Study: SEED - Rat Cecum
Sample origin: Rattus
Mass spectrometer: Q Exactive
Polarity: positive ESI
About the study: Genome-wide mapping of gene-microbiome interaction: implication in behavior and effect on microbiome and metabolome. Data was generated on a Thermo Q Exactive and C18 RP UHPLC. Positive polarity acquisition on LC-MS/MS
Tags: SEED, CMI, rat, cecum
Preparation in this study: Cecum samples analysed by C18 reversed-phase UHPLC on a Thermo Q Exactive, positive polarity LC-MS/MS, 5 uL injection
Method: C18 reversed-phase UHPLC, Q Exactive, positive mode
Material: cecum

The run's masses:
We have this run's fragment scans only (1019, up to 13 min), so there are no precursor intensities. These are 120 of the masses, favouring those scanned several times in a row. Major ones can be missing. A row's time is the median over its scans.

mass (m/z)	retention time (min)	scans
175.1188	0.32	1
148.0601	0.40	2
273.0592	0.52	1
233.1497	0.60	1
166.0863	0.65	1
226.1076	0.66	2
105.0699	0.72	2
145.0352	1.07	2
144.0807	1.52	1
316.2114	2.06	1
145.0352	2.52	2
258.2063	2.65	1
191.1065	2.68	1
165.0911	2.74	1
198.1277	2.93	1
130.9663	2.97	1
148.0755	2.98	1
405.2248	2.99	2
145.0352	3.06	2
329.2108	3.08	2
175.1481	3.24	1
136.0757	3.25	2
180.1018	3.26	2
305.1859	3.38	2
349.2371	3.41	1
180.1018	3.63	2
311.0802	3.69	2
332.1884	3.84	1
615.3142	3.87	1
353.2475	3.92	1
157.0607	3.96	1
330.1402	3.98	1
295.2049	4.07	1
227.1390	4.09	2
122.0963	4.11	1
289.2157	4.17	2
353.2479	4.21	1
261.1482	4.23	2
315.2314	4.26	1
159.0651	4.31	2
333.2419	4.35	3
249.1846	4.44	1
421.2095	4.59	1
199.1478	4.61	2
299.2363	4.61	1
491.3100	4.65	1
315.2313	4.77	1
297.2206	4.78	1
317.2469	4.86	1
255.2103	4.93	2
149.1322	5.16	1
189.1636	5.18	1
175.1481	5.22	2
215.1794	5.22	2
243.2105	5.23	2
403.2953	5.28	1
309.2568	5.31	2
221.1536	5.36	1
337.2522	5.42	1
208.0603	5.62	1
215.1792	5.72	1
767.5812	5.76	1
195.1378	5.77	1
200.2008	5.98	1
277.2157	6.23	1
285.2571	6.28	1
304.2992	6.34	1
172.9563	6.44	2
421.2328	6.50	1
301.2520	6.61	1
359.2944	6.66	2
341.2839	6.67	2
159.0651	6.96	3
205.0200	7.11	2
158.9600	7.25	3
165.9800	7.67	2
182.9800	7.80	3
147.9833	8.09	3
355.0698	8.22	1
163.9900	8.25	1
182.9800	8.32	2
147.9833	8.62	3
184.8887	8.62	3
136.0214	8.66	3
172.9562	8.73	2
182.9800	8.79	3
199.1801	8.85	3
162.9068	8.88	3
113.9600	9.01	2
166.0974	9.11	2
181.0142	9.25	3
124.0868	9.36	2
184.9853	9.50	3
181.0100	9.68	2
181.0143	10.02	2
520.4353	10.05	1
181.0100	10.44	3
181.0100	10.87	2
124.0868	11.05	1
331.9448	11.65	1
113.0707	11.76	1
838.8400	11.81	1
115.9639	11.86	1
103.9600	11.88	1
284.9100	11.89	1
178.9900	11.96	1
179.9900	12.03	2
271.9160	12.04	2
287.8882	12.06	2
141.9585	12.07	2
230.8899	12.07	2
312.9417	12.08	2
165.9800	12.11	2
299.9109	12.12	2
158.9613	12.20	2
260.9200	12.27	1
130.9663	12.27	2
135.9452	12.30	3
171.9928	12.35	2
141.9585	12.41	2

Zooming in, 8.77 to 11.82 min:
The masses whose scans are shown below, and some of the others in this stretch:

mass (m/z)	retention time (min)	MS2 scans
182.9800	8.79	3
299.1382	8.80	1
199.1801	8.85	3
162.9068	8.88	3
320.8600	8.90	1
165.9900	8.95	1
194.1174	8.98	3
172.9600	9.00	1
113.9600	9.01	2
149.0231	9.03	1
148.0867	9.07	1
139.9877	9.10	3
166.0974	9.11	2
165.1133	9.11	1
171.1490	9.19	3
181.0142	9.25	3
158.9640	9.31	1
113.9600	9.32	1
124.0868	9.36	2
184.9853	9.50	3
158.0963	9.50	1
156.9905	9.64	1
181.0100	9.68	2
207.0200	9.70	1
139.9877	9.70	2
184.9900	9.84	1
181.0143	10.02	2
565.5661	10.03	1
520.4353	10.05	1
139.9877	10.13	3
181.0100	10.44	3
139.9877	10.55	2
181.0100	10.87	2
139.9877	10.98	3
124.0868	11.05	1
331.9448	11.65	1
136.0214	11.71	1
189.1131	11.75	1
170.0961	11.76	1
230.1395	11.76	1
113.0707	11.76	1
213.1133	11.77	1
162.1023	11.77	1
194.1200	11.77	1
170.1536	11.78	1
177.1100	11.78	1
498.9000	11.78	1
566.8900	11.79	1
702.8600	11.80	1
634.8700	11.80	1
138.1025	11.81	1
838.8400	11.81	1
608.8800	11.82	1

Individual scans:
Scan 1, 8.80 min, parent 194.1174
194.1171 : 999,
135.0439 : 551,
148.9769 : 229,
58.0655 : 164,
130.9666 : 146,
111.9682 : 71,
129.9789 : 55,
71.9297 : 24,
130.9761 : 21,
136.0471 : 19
Ion C11H16NO2+, likely [M]+ of C11H16NO2; structure open.
Structure candidates for C11H16NO2 [M]+, most likely first:
- (4-carboxyphenyl)methyl-trimethylazanium, C[N+](C)(C)Cc1ccc(C(=O)O)cc1 (53%)
- something else (47%)
Peak assignments:
- 194.1171 C11H16NO2+ (precursor)
- 135.0439 C8H7O2+ (loss of C3H9N)
- 58.0655 C3H8N+ (loss of C8H8O2)

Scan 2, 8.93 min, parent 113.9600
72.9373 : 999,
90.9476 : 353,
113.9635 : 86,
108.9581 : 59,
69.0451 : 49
Reads as inorganic or metal-containing ion.

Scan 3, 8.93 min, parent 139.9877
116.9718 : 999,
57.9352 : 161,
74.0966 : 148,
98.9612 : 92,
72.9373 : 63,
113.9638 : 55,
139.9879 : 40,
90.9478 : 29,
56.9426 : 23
Reads as inorganic or metal-containing ion. This scan alone may not settle the call.

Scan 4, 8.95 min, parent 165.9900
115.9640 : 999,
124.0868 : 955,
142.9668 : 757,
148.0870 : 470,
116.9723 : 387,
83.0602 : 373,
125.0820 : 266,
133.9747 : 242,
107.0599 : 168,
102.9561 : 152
Reads as inorganic or metal-containing ion. This scan alone may not settle the call.

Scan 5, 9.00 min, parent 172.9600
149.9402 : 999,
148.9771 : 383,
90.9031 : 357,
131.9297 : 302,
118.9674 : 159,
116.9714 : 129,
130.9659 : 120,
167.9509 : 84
Reads as inorganic or metal-containing ion.

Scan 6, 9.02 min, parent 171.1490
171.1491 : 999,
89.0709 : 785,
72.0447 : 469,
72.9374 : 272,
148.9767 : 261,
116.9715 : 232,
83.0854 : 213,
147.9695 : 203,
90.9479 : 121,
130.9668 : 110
Tentatively 3-Cyclohexyl-1,1-dimethylurea, CN(C)C(=O)NC1CCCCC1 (C9H18N2O, [M+H]+).
Structure candidates for C9H18N2O [M+H]+, most likely first:
- 3-Cyclohexyl-1,1-dimethylurea, CN(C)C(=O)NC1CCCCC1 (58%)
- something else (42%)
Peak assignments:
- 171.1491 C9H19N2O+ (precursor)
- 89.0709 C3H9N2O+ (loss of C6H10)
- 83.0854 C6H11+ (loss of C3H8N2O)
- 72.0447 C3H6NO+ (loss of C6H13N)

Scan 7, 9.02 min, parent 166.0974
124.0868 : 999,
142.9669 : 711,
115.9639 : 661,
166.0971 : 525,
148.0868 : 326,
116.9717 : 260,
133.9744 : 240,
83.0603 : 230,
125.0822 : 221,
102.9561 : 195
Ion C8H12N3O+, likely [M+H]+ of C8H11N3O; structure open.

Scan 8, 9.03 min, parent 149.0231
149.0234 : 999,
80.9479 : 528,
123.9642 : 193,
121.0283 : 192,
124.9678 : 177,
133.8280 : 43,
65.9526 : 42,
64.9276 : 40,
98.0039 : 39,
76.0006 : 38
The ion is C8H5O3+.

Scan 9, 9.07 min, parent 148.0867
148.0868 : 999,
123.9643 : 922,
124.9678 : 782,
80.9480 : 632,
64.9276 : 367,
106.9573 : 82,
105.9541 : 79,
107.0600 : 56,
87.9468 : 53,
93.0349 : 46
Tentative composition C8H10N3+. Some main peaks are unassigned, so the spectrum may be mixed.

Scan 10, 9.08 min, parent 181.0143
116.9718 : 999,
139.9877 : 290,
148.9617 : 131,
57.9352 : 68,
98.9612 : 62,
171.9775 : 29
Reads as inorganic or metal-containing ion.

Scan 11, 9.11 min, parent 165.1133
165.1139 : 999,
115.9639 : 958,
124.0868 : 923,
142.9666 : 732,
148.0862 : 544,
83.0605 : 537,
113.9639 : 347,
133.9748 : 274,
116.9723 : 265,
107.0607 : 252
Tentative composition C8H13N4+.

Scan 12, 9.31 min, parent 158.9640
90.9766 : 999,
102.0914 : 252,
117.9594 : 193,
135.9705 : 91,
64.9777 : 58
Reads as salt cluster ion.

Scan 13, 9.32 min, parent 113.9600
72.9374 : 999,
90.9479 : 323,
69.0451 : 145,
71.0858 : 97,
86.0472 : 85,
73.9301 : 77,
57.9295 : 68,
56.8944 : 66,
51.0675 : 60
Reads as inorganic or metal-containing ion.

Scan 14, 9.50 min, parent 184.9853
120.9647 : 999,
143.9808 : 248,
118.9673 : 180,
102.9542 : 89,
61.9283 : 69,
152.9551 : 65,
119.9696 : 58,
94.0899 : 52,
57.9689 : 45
Reads as inorganic or metal-containing ion.

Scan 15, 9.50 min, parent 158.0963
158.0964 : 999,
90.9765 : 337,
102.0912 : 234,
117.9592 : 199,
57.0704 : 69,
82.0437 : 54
Reads as inorganic or metal-containing ion. This scan alone may not settle the call.

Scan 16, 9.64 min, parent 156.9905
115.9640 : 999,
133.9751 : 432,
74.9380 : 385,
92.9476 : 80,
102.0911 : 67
Reads as inorganic or metal-containing ion.

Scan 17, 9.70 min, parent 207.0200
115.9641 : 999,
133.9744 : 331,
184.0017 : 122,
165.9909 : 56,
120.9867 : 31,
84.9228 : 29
Reads as inorganic or metal-containing ion. This scan alone may not settle the call.

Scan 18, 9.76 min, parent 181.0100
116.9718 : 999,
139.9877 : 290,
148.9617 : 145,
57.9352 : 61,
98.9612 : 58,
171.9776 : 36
Reads as inorganic or metal-containing ion.

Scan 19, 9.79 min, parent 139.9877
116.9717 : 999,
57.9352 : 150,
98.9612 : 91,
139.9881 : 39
Reads as inorganic or metal-containing ion.

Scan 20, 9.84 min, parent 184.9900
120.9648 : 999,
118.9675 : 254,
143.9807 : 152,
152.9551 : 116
Reads as inorganic or metal-containing ion.

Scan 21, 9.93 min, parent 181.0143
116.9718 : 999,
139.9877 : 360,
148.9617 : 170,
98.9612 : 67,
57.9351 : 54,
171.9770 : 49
Reads as inorganic or metal-containing ion.

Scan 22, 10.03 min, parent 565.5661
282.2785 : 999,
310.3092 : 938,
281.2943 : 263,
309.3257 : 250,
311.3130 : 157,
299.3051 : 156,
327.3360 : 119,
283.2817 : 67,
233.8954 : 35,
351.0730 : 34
Likely N-[2-(hexadecanoylamino)ethyl]octadecanamide, CCCCCCCCCCCCCCCCCC(=O)NCCNC(=O)CCCCCCCCCCCCCCC or a close isomer (C36H72N2O2, [M+H]+). Likely class: Fatty Acyls.
Peak assignments:
- 327.3360 C20H43N2O+
- 310.3092 C20H40NO+
- 309.3257 C20H41N2+
- 299.3051 C18H39N2O+
- 282.2785 C18H36NO+
- 281.2943 C18H37N2+

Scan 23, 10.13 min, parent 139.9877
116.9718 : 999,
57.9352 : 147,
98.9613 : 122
Reads as inorganic or metal-containing ion.

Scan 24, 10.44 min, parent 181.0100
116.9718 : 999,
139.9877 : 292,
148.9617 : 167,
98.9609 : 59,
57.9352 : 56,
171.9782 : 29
Reads as inorganic or metal-containing ion.

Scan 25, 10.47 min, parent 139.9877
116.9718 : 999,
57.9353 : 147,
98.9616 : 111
Reads as inorganic or metal-containing ion.

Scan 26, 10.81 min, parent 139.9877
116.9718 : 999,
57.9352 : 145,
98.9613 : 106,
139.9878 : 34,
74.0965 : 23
Reads as inorganic or metal-containing ion. This scan alone may not settle the call.

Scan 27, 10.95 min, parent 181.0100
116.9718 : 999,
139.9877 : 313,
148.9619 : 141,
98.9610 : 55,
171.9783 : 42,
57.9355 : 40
Reads as inorganic or metal-containing ion.

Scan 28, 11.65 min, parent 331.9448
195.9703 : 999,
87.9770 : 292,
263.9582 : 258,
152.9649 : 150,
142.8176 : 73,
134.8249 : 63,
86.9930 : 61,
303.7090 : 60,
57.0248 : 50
Reads as inorganic or metal-containing ion.

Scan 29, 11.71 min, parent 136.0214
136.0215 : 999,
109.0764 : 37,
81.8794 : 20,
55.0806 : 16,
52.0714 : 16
Tentative composition C7H6NS+.

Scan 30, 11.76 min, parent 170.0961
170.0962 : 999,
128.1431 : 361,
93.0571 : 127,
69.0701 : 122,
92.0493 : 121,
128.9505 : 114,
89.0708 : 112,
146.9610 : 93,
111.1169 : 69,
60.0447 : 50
The ion is C12H12N+.

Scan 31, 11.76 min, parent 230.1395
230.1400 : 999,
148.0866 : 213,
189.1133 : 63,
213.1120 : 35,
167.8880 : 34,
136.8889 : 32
Ion C12H16N5+, likely [M+H]+ of C12H15N5; structure open.
Peak assignments:
- 230.1400 C12H16N5+ (precursor)
- 189.1133 C10H13N4+ (loss of C2H3N)
- 148.0866 C8H10N3+ (loss of C4H6N2)

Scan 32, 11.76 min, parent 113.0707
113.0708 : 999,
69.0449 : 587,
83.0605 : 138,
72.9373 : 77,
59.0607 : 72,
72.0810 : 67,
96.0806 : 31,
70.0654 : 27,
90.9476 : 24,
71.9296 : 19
Ion C5H9N2O+, likely [M+H]+ of C5H8N2O; structure open.
Structure candidates for C5H8N2O [M+H]+, most likely first:
- OCCn1ccnc1 (18%)
- something else (82%)
Peak assignments:
- 113.0708 C5H9N2O+ (precursor)
- 83.0605 C4H7N2+ (loss of CH2O)
- 70.0654 C4H8N+ (loss of HNCO)
- 69.0449 C3H5N2+ (loss of C2H4O)
- 59.0607 C2H7N2+ (loss of C3H2O)

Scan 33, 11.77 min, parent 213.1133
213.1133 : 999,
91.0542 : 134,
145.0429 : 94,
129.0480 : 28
Appears at about the same time as scan 31, and together they fit one molecule, C12H15N5, as [M+H]+ there and [M+H-NH3]+ here. That would make the ion C12H13N4+.
Peak assignments:
- 213.1133 C12H13N4+ (precursor)
- 91.0542 C7H7+ (loss of C5H6N4)

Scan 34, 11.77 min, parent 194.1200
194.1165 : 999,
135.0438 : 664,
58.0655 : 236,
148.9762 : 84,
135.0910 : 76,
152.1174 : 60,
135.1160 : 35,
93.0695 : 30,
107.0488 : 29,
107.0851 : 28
Ion C11H16NO2+, likely [M+H]+ of C11H15NO2; structure open.
Peak assignments:
- 194.1165 C11H16NO2+ (precursor)
- 135.1160 C10H15+ (loss of CHNO2)
- 135.0438 C8H7O2+ (loss of C3H9N)
- 107.0851 C8H11+ (loss of C3H5NO2)
- 107.0488 C7H7O+ (loss of C4H9NO)
- 93.0695 C7H9+ (loss of C4H7NO2)
- 58.0655 C3H8N+ (loss of C8H8O2)

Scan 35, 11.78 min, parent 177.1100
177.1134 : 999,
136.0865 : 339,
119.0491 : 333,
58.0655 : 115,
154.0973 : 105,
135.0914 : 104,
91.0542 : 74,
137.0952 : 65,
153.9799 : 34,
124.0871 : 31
By mass alone: 58.0655 C3H8N+.

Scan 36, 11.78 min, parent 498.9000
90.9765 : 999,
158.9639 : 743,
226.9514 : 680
Reads as salt cluster ion.

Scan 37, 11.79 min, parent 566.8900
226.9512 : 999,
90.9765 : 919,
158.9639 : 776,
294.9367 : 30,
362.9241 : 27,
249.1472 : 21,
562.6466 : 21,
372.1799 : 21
Reads as salt cluster ion.

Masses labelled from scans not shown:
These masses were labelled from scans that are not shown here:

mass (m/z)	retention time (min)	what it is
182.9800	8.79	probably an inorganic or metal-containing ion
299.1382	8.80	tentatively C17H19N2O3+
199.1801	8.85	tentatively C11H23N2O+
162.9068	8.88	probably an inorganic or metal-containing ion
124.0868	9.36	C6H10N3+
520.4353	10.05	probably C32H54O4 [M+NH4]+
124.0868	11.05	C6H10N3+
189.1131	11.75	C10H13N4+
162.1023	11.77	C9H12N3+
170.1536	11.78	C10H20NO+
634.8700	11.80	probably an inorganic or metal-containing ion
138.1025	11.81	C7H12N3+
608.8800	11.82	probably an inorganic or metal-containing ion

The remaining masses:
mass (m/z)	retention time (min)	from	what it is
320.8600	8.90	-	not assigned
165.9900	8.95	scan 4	probably an inorganic or metal-containing ion
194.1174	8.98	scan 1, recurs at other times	probably C11H16NO2 [M]+ (perhaps background, or a peak's tail)
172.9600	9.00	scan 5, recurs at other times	probably an inorganic or metal-containing ion (perhaps background, or a peak's tail)
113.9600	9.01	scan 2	probably an inorganic or metal-containing ion
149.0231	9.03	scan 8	probably C8H5O3+
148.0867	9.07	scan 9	tentatively C8H10N3+ (the spectrum may be mixed)
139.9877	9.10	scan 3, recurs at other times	probably an inorganic or metal-containing ion (perhaps background, or a peak's tail)
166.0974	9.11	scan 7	probably C8H11N3O [M+H]+
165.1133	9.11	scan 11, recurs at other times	tentatively C8H13N4+ (perhaps background, or a peak's tail)
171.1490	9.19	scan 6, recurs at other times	tentatively 3-Cyclohexyl-1,1-dimethylurea, C9H18N2O [M+H]+ (perhaps background, or a peak's tail)
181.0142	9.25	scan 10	probably an inorganic or metal-containing ion
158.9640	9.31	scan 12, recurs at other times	probably a salt cluster ion (perhaps background, or a peak's tail)
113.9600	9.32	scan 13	probably an inorganic or metal-containing ion
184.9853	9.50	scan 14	probably an inorganic or metal-containing ion
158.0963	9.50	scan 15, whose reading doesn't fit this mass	not assigned
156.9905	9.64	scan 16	probably an inorganic or metal-containing ion
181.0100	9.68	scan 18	probably an inorganic or metal-containing ion
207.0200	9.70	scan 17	probably an inorganic or metal-containing ion
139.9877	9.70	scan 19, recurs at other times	probably an inorganic or metal-containing ion (perhaps background, or a peak's tail)
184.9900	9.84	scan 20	probably an inorganic or metal-containing ion
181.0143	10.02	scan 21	probably an inorganic or metal-containing ion
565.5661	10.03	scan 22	likely N-[2-(hexadecanoylamino)ethyl]octadecanamide or an isomer, C36H72N2O2 [M+H]+, usually a lab contaminant
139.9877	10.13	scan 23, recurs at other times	probably an inorganic or metal-containing ion (perhaps background, or a peak's tail)
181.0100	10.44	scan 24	probably an inorganic or metal-containing ion
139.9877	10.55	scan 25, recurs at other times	probably an inorganic or metal-containing ion (perhaps background, or a peak's tail)
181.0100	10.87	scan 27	probably an inorganic or metal-containing ion
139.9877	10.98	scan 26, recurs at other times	probably an inorganic or metal-containing ion (perhaps background, or a peak's tail)
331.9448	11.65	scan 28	probably an inorganic or metal-containing ion
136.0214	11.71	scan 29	tentatively C7H6NS+
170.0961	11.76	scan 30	probably C12H12N+
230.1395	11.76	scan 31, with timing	probably [M+NH4]+ of the molecule that gives 213.1133 (C12H12N4)
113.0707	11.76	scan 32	probably C5H8N2O [M+H]+
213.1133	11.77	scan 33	probably C12H12N4 [M+H]+
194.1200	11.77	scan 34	probably C11H15NO2 [M+H]+
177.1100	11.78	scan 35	not assigned
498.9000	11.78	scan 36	probably a salt cluster ion
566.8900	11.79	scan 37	probably a salt cluster ion
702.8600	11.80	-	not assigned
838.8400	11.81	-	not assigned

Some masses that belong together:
- At 11.77 min, 2 masses probably come from one molecule, C12H12N4: 213.1133 [M+H]+ and 230.1395 [M+NH4]+.